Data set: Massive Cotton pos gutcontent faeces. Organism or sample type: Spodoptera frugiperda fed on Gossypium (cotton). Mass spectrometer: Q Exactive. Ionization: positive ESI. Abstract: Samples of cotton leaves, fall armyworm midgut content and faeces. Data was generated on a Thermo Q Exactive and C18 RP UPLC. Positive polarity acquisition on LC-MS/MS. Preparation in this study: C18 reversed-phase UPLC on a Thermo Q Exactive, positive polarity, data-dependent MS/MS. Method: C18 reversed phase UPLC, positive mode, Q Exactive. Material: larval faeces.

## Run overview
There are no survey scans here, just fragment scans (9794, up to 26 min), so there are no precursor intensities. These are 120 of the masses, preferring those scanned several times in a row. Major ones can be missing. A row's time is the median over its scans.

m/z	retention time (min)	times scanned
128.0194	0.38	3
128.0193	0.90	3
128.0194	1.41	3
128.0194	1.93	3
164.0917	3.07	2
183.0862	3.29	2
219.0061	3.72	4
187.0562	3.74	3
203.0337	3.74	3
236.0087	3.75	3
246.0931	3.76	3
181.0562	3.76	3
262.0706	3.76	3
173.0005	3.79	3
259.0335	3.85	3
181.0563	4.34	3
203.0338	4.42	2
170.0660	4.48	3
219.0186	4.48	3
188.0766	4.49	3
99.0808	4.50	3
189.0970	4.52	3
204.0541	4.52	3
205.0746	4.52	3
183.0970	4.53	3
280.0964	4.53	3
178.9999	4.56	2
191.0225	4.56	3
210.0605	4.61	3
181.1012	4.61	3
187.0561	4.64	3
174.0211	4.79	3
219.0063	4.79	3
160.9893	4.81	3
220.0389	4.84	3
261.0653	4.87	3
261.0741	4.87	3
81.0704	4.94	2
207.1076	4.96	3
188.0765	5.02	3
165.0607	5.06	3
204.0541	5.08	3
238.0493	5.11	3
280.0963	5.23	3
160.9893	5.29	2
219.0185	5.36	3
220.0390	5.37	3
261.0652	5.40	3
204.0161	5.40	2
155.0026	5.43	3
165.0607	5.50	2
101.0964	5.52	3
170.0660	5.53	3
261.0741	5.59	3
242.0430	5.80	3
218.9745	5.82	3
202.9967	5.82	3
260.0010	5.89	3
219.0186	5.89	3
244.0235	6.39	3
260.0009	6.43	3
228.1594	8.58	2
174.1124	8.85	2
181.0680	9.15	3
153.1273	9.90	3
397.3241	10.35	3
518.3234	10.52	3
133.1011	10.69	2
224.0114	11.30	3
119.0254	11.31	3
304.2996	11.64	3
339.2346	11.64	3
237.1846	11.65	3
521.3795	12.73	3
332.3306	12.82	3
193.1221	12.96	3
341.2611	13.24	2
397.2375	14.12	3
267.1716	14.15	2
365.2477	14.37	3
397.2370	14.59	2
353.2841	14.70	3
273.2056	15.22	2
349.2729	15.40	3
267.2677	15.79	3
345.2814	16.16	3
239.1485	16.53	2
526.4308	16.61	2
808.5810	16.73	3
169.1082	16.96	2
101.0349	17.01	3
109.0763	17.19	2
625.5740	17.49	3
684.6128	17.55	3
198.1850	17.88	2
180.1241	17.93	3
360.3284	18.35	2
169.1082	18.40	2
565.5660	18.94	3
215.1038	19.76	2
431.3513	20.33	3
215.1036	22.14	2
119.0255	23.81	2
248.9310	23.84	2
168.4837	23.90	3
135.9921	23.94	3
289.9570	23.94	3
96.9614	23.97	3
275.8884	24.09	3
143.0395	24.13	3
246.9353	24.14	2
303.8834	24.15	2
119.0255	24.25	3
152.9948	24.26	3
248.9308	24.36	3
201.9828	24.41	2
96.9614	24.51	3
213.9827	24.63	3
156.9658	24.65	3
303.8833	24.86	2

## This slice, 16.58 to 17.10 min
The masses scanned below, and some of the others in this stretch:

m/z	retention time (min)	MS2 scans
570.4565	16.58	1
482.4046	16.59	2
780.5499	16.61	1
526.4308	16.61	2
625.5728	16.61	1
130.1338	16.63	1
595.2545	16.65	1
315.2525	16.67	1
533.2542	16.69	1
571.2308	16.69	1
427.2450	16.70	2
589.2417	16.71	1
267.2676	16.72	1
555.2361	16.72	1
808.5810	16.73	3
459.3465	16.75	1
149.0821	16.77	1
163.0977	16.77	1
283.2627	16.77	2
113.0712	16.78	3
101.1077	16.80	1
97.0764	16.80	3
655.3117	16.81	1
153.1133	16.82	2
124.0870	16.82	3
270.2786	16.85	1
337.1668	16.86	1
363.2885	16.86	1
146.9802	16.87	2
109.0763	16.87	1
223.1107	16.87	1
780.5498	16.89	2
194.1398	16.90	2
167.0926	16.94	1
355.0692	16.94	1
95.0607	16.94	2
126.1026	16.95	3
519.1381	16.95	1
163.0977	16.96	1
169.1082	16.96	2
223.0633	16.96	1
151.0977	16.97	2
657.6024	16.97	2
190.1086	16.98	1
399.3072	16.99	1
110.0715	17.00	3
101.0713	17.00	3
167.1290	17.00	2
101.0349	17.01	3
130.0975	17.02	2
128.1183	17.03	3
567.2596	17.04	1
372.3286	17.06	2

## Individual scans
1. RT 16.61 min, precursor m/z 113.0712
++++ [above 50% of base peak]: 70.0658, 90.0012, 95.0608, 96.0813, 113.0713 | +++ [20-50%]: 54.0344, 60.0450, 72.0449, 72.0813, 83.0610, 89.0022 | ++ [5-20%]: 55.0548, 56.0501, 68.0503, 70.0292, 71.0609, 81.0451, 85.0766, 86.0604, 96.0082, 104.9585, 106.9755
Likely formula C5H8N2O ([M+H]+, ion C5H9N2O+). Estimated probability 0.73.
Annotated peaks: 113.0713 = C5H9N2O+ precursor | 95.0608 = C5H7N2+ (H2O lost) | 86.0604 = C4H8NO+ (HCN lost) | 85.0766 = C4H9N2+ (CO lost) | 83.0610 = C4H7N2+ (CH2O lost) | 81.0451 = C4H5N2+ (CH4O lost) | 72.0449 = C3H6NO+ (C2H3N lost) | 71.0609 = C3H7N2+ (C2H2O lost) | 70.0658 = C4H8N+ (HNCO lost) | 70.0292 = C3H4NO+ (C2H5N lost) | 68.0503 = C4H6N+ (CH3NO lost) | 60.0450 = C2H6NO+ (C3H3N lost) | 56.0501 = C3H6N+ (C2H3NO lost) | 55.0548 = C4H7+ (CH2N2O lost) | 54.0344 = C3H4N+ (C2H5NO lost)
Possible structures for C5H8N2O [M+H]+ (probability): 3-(2-oxoethylamino)propanenitrile, N#CCCNCC=O: 0.13 | 2H-pyrimidin-1-ylmethanol, OCN1C=CC=NC1: 0.09 | none of these: 0.78

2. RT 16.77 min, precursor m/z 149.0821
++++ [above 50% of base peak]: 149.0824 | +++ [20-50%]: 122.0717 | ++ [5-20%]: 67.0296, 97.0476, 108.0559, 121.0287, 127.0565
Likely formula C7H8N4 ([M+H]+, ion C7H9N4+). Estimated probability 0.84.
Annotated peaks: 149.0824 = C7H9N4+ precursor | 122.0717 = C6H8N3+ (HCN lost) | 108.0559 = C5H6N3+ (C2H3N lost) | 67.0296 = C3H3N2+ (C4H6N2 lost)

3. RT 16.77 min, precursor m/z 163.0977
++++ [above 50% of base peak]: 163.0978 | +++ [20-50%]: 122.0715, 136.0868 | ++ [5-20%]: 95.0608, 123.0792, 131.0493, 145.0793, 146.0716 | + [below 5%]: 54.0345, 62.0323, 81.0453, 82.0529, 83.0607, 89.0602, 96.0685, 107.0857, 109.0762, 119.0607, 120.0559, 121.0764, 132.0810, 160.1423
The ion is C8H11N4+. Estimated probability 1.00.
Annotated peaks: 163.0978 = C8H11N4+ precursor | 146.0716 = C8H8N3+ (NH3 lost) | 136.0868 = C7H10N3+ (HCN lost) | 123.0792 = C6H9N3+• | 122.0715 = C6H8N3+ (C2H3N lost) | 121.0764 = C7H9N2+ (CH2N2 lost) | 120.0559 = C6H6N3+ (C2H5N lost) | 119.0607 = C7H7N2+ (CH4N2 lost) | 109.0762 = C6H9N2+ (C2H2N2 lost) | 95.0608 = C5H7N2+ (C3H4N2 lost) | 83.0607 = C4H7N2+ (C4H4N2 lost) | 81.0453 = C4H5N2+ (C4H6N2 lost) | 54.0345 = C3H4N+

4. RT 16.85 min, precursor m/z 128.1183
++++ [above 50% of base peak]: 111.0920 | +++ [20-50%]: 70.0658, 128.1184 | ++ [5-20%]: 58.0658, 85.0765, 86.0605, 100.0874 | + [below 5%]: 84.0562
The ion is C6H14N3+. Estimated probability 1.00.
Annotated peaks: 128.1184 = C6H14N3+ precursor | 111.0920 = C6H11N2+ (NH3 lost) | 100.0874 = C4H10N3+ (C2H4 lost) | 85.0765 = C4H9N2+ (C2H5N lost) | 70.0658 = C4H8N+ (C2H6N2 lost) | 58.0658 = C3H8N+ (C3H6N2 lost)
Possible structures for C6H13N3 [M+H]+ (probability): (2-methyl-1,4,5,6-tetrahydropyrimidin-6-yl)methanamine, CC1=NCCC(CN)N1: 0.12 | 3-(3-aminopropylamino)propanenitrile, N#CCCNCCCN: 0.06 | none of these: 0.82

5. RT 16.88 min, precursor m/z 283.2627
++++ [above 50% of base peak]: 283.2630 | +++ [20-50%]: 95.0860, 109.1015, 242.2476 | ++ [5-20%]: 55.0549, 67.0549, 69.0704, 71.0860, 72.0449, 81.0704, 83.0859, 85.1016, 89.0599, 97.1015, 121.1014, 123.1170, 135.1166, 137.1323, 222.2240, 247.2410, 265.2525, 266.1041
The ion is C18H35O2+. Estimated probability 1.00.
Annotated peaks: 283.2630 = C18H35O2+ precursor | 265.2525 = C18H33O+ (H2O lost) | 137.1323 = C10H17+ | 135.1166 = C10H15+ | 123.1170 = C9H15+ | 121.1014 = C9H13+ | 109.1015 = C8H13+ | 97.1015 = C7H13+ | 95.0860 = C7H11+ | 85.1016 = C6H13+ | 83.0859 = C6H11+ | 81.0704 = C6H9+ | 71.0860 = C5H11+ | 69.0704 = C5H9+ | 67.0549 = C5H7+ | 55.0549 = C4H7+

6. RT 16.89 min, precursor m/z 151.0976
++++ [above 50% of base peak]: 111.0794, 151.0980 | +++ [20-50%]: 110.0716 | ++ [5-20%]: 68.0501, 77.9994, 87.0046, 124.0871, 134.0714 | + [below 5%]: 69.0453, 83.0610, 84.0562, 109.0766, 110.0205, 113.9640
The ion is C7H11N4+. Estimated probability 0.99.
Annotated peaks: 151.0980 = C7H11N4+ precursor | 134.0714 = C7H8N3+ (NH3 lost) | 124.0871 = C6H10N3+ (HCN lost) | 110.0716 = C5H8N3+ (C2H3N lost) | 109.0766 = C6H9N2+ (CH2N2 lost) | 84.0562 = C3H6N3+ (C4H5N lost) | 83.0610 = C4H7N2+ (C3H4N2 lost) | 69.0453 = C3H5N2+ (C4H6N2 lost) | 68.0501 = C4H6N+ (C3H5N3 lost)

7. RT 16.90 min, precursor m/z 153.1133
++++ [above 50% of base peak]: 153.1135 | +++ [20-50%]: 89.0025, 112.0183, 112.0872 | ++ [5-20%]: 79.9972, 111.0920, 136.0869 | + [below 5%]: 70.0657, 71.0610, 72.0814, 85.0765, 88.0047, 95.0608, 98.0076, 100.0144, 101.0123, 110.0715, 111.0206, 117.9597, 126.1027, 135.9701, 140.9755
The ion is C7H13N4+. Estimated probability 0.97.
Annotated peaks: 153.1135 = C7H13N4+ precursor | 136.0869 = C7H10N3+ (NH3 lost) | 126.1027 = C6H12N3+ (HCN lost) | 112.0872 = C5H10N3+ (C2H3N lost) | 111.0920 = C6H11N2+ (CH2N2 lost) | 110.0715 = C5H8N3+ (C2H5N lost) | 95.0608 = C5H7N2+ (C2H6N2 lost) | 85.0765 = C4H9N2+ (C3H4N2 lost) | 72.0814 = C4H10N+ (C3H3N3 lost) | 71.0610 = C3H7N2+ (C4H6N2 lost) | 70.0657 = C4H8N+ (C3H5N3 lost)

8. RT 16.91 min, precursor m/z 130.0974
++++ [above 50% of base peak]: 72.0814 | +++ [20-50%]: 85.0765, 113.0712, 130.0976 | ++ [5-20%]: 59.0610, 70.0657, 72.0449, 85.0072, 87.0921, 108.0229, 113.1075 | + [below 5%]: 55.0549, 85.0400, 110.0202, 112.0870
The ion is C5H12N3O+. Estimated probability 0.99.
Annotated peaks: 130.0976 = C5H12N3O+ precursor | 113.0712 = C5H9N2O+ (NH3 lost) | 87.0921 = C4H11N2+ (HNCO lost) | 85.0765 = C4H9N2+ (CH3NO lost) | 72.0814 = C4H10N+ (CH2N2O lost) | 72.0449 = C3H6NO+ (C2H6N2 lost) | 70.0657 = C4H8N+ (CH4N2O lost) | 59.0610 = C2H7N2+ (C3H5NO lost) | 55.0549 = C4H7+ (CH5N3O lost)

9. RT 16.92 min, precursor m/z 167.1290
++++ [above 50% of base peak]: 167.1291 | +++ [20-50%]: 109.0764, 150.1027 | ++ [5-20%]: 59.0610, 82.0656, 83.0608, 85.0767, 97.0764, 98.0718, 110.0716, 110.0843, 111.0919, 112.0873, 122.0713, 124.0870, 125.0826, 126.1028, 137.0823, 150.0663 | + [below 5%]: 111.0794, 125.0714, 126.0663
The ion is C8H15N4+. Estimated probability 0.99.
Annotated peaks: 167.1291 = C8H15N4+ precursor | 150.1027 = C8H12N3+ (NH3 lost) | 137.0823 = C6H9N4+ (C2H6 lost) | 126.1028 = C6H12N3+ (C2H3N lost) | 125.0826 = C5H9N4+ (C3H6 lost) | 124.0870 = C6H10N3+ (C2H5N lost) | 122.0713 = C6H8N3+ (C2H7N lost) | 112.0873 = C5H10N3+ (C3H5N lost) | 111.0919 = C6H11N2+ (C2H4N2 lost) | 110.0716 = C5H8N3+ (C3H7N lost) | 109.0764 = C6H9N2+ (C2H6N2 lost) | 98.0718 = C4H8N3+ (C4H7N lost) | 97.0764 = C5H9N2+ (C3H6N2 lost) | 85.0767 = C4H9N2+ (C4H6N2 lost) | 83.0608 = C4H7N2+ (C4H8N2 lost) | 82.0656 = C5H8N+ (C3H7N3 lost) | 59.0610 = C2H7N2+

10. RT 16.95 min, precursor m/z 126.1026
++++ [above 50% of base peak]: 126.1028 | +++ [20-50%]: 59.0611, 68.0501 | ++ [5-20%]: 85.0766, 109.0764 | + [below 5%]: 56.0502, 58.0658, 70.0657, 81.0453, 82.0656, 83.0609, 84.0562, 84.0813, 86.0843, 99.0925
The ion is C6H12N3+. Estimated probability 1.00.
Annotated peaks: 126.1028 = C6H12N3+ precursor | 109.0764 = C6H9N2+ (NH3 lost) | 85.0766 = C4H9N2+ (C2H3N lost) | 84.0813 = C5H10N+ (CH2N2 lost) | 83.0609 = C4H7N2+ (C2H5N lost) | 82.0656 = C5H8N+ (CH4N2 lost) | 81.0453 = C4H5N2+ (C2H7N lost) | 70.0657 = C4H8N+ (C2H4N2 lost) | 68.0501 = C4H6N+ (C2H6N2 lost) | 59.0611 = C2H7N2+ (C4H5N lost) | 58.0658 = C3H8N+ (C3H4N2 lost) | 56.0502 = C3H6N+ (C3H6N2 lost)

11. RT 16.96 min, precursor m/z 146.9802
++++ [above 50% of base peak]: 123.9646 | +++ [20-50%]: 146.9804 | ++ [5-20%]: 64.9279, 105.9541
Reads as magnesium adduct ion (MgC2H4N2O2Cl+). Estimated probability 0.69.

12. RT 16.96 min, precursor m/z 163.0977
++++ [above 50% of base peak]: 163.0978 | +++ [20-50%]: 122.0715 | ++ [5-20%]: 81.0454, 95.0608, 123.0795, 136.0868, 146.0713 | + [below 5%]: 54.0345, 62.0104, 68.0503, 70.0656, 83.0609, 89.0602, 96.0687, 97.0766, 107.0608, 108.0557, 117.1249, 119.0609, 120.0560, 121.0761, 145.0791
The ion is C8H11N4+. Estimated probability 1.00.
Annotated peaks: 163.0978 = C8H11N4+ precursor | 146.0713 = C8H8N3+ (NH3 lost) | 136.0868 = C7H10N3+ (HCN lost) | 123.0795 = C6H9N3+• | 122.0715 = C6H8N3+ (C2H3N lost) | 121.0761 = C7H9N2+ (CH2N2 lost) | 120.0560 = C6H6N3+ (C2H5N lost) | 119.0609 = C7H7N2+ (CH4N2 lost) | 108.0557 = C5H6N3+ (C3H5N lost) | 107.0608 = C6H7N2+ (C2H4N2 lost) | 97.0766 = C5H9N2+ (C3H2N2 lost) | 95.0608 = C5H7N2+ (C3H4N2 lost) | 83.0609 = C4H7N2+ (C4H4N2 lost) | 81.0454 = C4H5N2+ (C4H6N2 lost) | 70.0656 = C4H8N+ (C4H3N3 lost) | 68.0503 = C4H6N+ (C4H5N3 lost) | 54.0345 = C3H4N+

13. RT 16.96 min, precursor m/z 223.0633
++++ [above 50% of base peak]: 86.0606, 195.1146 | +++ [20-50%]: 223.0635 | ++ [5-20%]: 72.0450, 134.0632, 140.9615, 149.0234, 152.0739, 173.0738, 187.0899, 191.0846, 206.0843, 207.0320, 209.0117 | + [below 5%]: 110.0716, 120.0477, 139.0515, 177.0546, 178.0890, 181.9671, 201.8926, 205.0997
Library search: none. Formula: undetermined.

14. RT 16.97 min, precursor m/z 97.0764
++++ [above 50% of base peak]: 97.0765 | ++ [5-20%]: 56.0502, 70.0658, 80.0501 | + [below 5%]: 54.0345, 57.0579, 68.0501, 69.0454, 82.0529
The ion is C5H9N2+. Estimated probability 1.00.
Annotated peaks: 97.0765 = C5H9N2+ precursor | 80.0501 = C5H6N+ (NH3 lost) | 70.0658 = C4H8N+ (HCN lost) | 69.0454 = C3H5N2+ (C2H4 lost) | 68.0501 = C4H6N+ (CH3N lost) | 56.0502 = C3H6N+ (C2H3N lost) | 54.0345 = C3H4N+ (C2H5N lost)

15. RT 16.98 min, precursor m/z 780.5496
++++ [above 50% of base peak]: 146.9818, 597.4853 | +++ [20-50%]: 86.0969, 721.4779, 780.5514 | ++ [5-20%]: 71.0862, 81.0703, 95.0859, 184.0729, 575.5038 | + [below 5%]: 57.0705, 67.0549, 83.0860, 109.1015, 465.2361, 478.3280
Likely formula C42H80NO8P ([M+Na]+, ion C42H80NNaO8P+). Estimated probability 0.98. Likely class: Glycerophospholipids.
Annotated peaks: 780.5514 = C42H80NNaO8P+ precursor | 721.4779 = C39H71NaO8P+ (C3H9N lost) | 146.9818 = C2H5NaO4P+ | 109.1015 = C8H13+ | 95.0859 = C7H11+ | 86.0969 = C5H12N+ | 81.0703 = C6H9+ | 71.0862 = C5H11+ | 67.0549 = C5H7+ | 57.0705 = C4H9+

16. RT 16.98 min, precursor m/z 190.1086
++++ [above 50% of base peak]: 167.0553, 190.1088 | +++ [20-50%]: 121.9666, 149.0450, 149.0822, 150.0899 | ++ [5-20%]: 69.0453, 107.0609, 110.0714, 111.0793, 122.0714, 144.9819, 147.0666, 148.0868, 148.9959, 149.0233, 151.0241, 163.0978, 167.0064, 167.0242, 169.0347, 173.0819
Best ion formula, uncertain: C9H12N5+. This scan alone may not settle the call.

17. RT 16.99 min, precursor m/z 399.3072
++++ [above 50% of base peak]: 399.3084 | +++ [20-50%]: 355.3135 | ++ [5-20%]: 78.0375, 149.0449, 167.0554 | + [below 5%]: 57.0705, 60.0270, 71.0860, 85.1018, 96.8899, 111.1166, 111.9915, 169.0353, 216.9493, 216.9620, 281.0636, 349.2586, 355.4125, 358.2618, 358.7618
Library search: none. Formula: undetermined. Fragments with one fitting formula: 149.0449 C5H9O5+, 71.0860 C5H11+, 57.0705 C4H9+.

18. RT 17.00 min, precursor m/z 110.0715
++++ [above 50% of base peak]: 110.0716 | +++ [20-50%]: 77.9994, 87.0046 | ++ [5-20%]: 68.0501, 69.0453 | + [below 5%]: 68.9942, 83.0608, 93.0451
Likely formula C5H7N3 ([M+H]+, ion C5H8N3+).

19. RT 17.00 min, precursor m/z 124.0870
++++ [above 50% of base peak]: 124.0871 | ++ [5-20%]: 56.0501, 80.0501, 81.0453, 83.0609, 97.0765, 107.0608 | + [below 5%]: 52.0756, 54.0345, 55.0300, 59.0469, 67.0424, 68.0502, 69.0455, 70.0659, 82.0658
The ion is C6H10N3+. May be an in-source fragment. Estimated probability 1.00.
Annotated peaks: 124.0871 = C6H10N3+ precursor | 107.0608 = C6H7N2+ (NH3 lost) | 97.0765 = C5H9N2+ (HCN lost) | 83.0609 = C4H7N2+ (C2H3N lost) | 82.0658 = C5H8N+ (CH2N2 lost) | 81.0453 = C4H5N2+ (C2H5N lost) | 80.0501 = C5H6N+ (CH4N2 lost) | 70.0659 = C4H8N+ (C2H2N2 lost) | 69.0455 = C3H5N2+ (C3H5N lost) | 68.0502 = C4H6N+ (C2H4N2 lost) | 56.0501 = C3H6N+ (C3H4N2 lost) | 55.0300 = C2H3N2+ (C4H7N lost) | 54.0345 = C3H4N+ (C3H6N2 lost)

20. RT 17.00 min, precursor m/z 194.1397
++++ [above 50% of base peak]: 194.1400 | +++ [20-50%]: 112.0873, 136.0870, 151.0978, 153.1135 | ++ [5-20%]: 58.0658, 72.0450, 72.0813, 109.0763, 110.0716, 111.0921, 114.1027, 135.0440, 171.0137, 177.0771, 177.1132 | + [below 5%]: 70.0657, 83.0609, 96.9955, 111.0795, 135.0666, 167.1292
The ion is C9H16N5+. Estimated probability 1.00.
Annotated peaks: 194.1400 = C9H16N5+ precursor | 167.1292 = C8H15N4+ (HCN lost) | 153.1135 = C7H13N4+ (C2H3N lost) | 151.0978 = C7H11N4+ (C2H5N lost) | 136.0870 = C7H10N3+ (C2H6N2 lost) | 135.0666 = C6H7N4+ (C3H9N lost) | 114.1027 = C5H12N3+ (C4H4N2 lost) | 112.0873 = C5H10N3+ (C4H6N2 lost) | 111.0921 = C6H11N2+ (C3H5N3 lost) | 110.0716 = C5H8N3+ (C4H8N2 lost) | 109.0763 = C6H9N2+ (C3H7N3 lost) | 83.0609 = C4H7N2+ | 72.0813 = C4H10N+ | 70.0657 = C4H8N+ | 58.0658 = C3H8N+

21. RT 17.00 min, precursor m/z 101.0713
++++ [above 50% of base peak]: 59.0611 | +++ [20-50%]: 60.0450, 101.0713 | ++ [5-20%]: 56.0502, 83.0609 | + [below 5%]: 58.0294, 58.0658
Likely formula C4H8N2O ([M+H]+, ion C4H9N2O+). Estimated probability 0.81. Likely class: Carboxylic acids and derivatives.
Annotated peaks: 83.0609 = C4H7N2+ (H2O lost) | 60.0450 = C2H6NO+ (C2H3N lost) | 59.0611 = C2H7N2+ (C2H2O lost) | 56.0502 = C3H6N+ (CH3NO lost)
Possible structures for C4H8N2O [M+H]+ (probability): N-(1-aminoethylidene)acetamide, CC(=O)N=C(C)N: 0.20 | N-(methyliminomethyl)acetamide, CN=CNC(C)=O: 0.05 | none of these: 0.75

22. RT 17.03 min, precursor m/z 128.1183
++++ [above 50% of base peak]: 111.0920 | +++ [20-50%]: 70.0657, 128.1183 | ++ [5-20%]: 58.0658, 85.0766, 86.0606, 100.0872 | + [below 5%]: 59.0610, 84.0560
The ion is C6H14N3+. Estimated probability 1.00.
Annotated peaks: 128.1183 = C6H14N3+ precursor | 111.0920 = C6H11N2+ (NH3 lost) | 100.0872 = C4H10N3+ (C2H4 lost) | 85.0766 = C4H9N2+ (C2H5N lost) | 70.0657 = C4H8N+ (C2H6N2 lost) | 58.0658 = C3H8N+ (C3H6N2 lost)

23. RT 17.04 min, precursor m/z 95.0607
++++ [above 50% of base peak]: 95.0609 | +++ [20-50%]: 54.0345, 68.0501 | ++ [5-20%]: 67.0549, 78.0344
The ion is C5H7N2+. Estimated probability 1.00.
Annotated peaks: 95.0609 = C5H7N2+ precursor | 78.0344 = C5H4N+ (NH3 lost) | 68.0501 = C4H6N+ (HCN lost) | 54.0345 = C3H4N+ (C2H3N lost)

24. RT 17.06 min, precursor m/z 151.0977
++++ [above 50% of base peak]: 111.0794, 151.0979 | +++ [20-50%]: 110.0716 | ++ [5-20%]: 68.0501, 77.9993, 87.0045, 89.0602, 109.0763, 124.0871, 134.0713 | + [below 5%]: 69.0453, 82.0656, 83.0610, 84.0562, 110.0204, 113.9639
The ion is C7H11N4+. Estimated probability 1.00.
Annotated peaks: 151.0979 = C7H11N4+ precursor | 134.0713 = C7H8N3+ (NH3 lost) | 124.0871 = C6H10N3+ (HCN lost) | 110.0716 = C5H8N3+ (C2H3N lost) | 109.0763 = C6H9N2+ (CH2N2 lost) | 84.0562 = C3H6N3+ (C4H5N lost) | 83.0610 = C4H7N2+ (C3H4N2 lost) | 69.0453 = C3H5N2+ (C4H6N2 lost) | 68.0501 = C4H6N+ (C3H5N3 lost)

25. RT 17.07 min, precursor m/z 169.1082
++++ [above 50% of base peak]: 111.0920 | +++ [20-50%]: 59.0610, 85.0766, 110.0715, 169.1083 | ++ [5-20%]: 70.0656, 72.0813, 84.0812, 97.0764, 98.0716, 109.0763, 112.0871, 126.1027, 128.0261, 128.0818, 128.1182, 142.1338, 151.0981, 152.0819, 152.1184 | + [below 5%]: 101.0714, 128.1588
The ion is C7H13N4O+. Estimated probability 0.98.
Annotated peaks: 169.1083 = C7H13N4O+ precursor | 152.0819 = C7H10N3O+ (NH3 lost) | 151.0981 = C7H11N4+ (H2O lost) | 128.0818 = C5H10N3O+ (C2H3N lost) | 126.1027 = C6H12N3+ (HNCO lost) | 112.0871 = C5H10N3+ (C2H3NO lost) | 111.0920 = C6H11N2+ (CH2N2O lost) | 110.0715 = C5H8N3+ (C2H5NO lost) | 109.0763 = C6H9N2+ (CH4N2O lost) | 101.0714 = C4H9N2O+ (C3H4N2 lost) | 98.0716 = C4H8N3+ (C3H5NO lost) | 97.0764 = C5H9N2+ (C2H4N2O lost) | 85.0766 = C4H9N2+ (C3H4N2O lost) | 84.0812 = C5H10N+ (C2H3N3O lost) | 72.0813 = C4H10N+ (C3H3N3O lost) | 70.0656 = C4H8N+ (C3H5N3O lost) | 59.0610 = C2H7N2+

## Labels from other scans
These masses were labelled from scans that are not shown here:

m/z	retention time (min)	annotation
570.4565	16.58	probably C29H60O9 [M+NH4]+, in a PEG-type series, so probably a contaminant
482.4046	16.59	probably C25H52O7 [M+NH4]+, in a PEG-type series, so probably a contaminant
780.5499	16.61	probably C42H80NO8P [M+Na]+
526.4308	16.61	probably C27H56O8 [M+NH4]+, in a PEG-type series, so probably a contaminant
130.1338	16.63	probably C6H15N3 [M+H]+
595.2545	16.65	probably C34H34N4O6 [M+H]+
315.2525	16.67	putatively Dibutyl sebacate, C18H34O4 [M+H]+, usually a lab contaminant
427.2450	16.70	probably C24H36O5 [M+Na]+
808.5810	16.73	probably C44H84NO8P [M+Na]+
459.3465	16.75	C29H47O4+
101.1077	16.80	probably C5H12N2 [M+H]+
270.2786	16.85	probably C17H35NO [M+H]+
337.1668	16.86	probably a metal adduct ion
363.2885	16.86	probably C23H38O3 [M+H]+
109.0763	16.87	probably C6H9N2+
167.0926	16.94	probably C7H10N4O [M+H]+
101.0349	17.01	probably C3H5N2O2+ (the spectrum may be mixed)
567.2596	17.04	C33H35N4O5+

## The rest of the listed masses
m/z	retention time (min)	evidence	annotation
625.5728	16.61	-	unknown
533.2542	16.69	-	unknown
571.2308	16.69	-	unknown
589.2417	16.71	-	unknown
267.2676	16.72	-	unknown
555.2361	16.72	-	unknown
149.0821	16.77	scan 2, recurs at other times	probably C7H8N4 [M+H]+ (perhaps background, or a peak's tail)
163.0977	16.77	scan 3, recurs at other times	C8H11N4+ (perhaps background, or a peak's tail)
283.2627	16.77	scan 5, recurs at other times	C18H35O2+ (perhaps background, or a peak's tail)
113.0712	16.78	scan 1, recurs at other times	probably C5H8N2O [M+H]+ (perhaps background, or a peak's tail)
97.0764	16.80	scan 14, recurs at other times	C5H9N2+ (perhaps background, or a peak's tail)
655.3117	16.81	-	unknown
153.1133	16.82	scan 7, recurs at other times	C7H13N4+ (perhaps background, or a peak's tail)
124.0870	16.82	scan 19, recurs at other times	C6H10N3+ (perhaps background, or a peak's tail)
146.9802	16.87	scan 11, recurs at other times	probably a magnesium adduct ion (perhaps background, or a peak's tail)
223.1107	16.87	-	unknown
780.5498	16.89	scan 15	probably C42H80NO8P [M+Na]+
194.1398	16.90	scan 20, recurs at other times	C9H16N5+ (perhaps background, or a peak's tail)
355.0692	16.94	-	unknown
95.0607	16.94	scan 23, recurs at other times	C5H7N2+ (perhaps background, or a peak's tail)
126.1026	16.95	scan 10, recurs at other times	C6H12N3+ (perhaps background, or a peak's tail)
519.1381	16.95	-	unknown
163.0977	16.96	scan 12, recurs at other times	C8H11N4+ (perhaps background, or a peak's tail)
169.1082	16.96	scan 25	C7H13N4O+
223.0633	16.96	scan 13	unknown
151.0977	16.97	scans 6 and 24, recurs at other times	C7H11N4+ (perhaps background, or a peak's tail)
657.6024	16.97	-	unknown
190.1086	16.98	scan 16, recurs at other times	tentatively C9H12N5+ (perhaps background, or a peak's tail)
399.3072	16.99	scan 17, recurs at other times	unknown (perhaps background, or a peak's tail)
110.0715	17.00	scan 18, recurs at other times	probably C5H7N3 [M+H]+ (perhaps background, or a peak's tail)
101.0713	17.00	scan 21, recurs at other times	probably C4H8N2O [M+H]+ (perhaps background, or a peak's tail)
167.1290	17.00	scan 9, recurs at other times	C8H15N4+ (perhaps background, or a peak's tail)
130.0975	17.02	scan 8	C5H12N3O+
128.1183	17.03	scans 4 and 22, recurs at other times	C6H14N3+ (perhaps background, or a peak's tail)
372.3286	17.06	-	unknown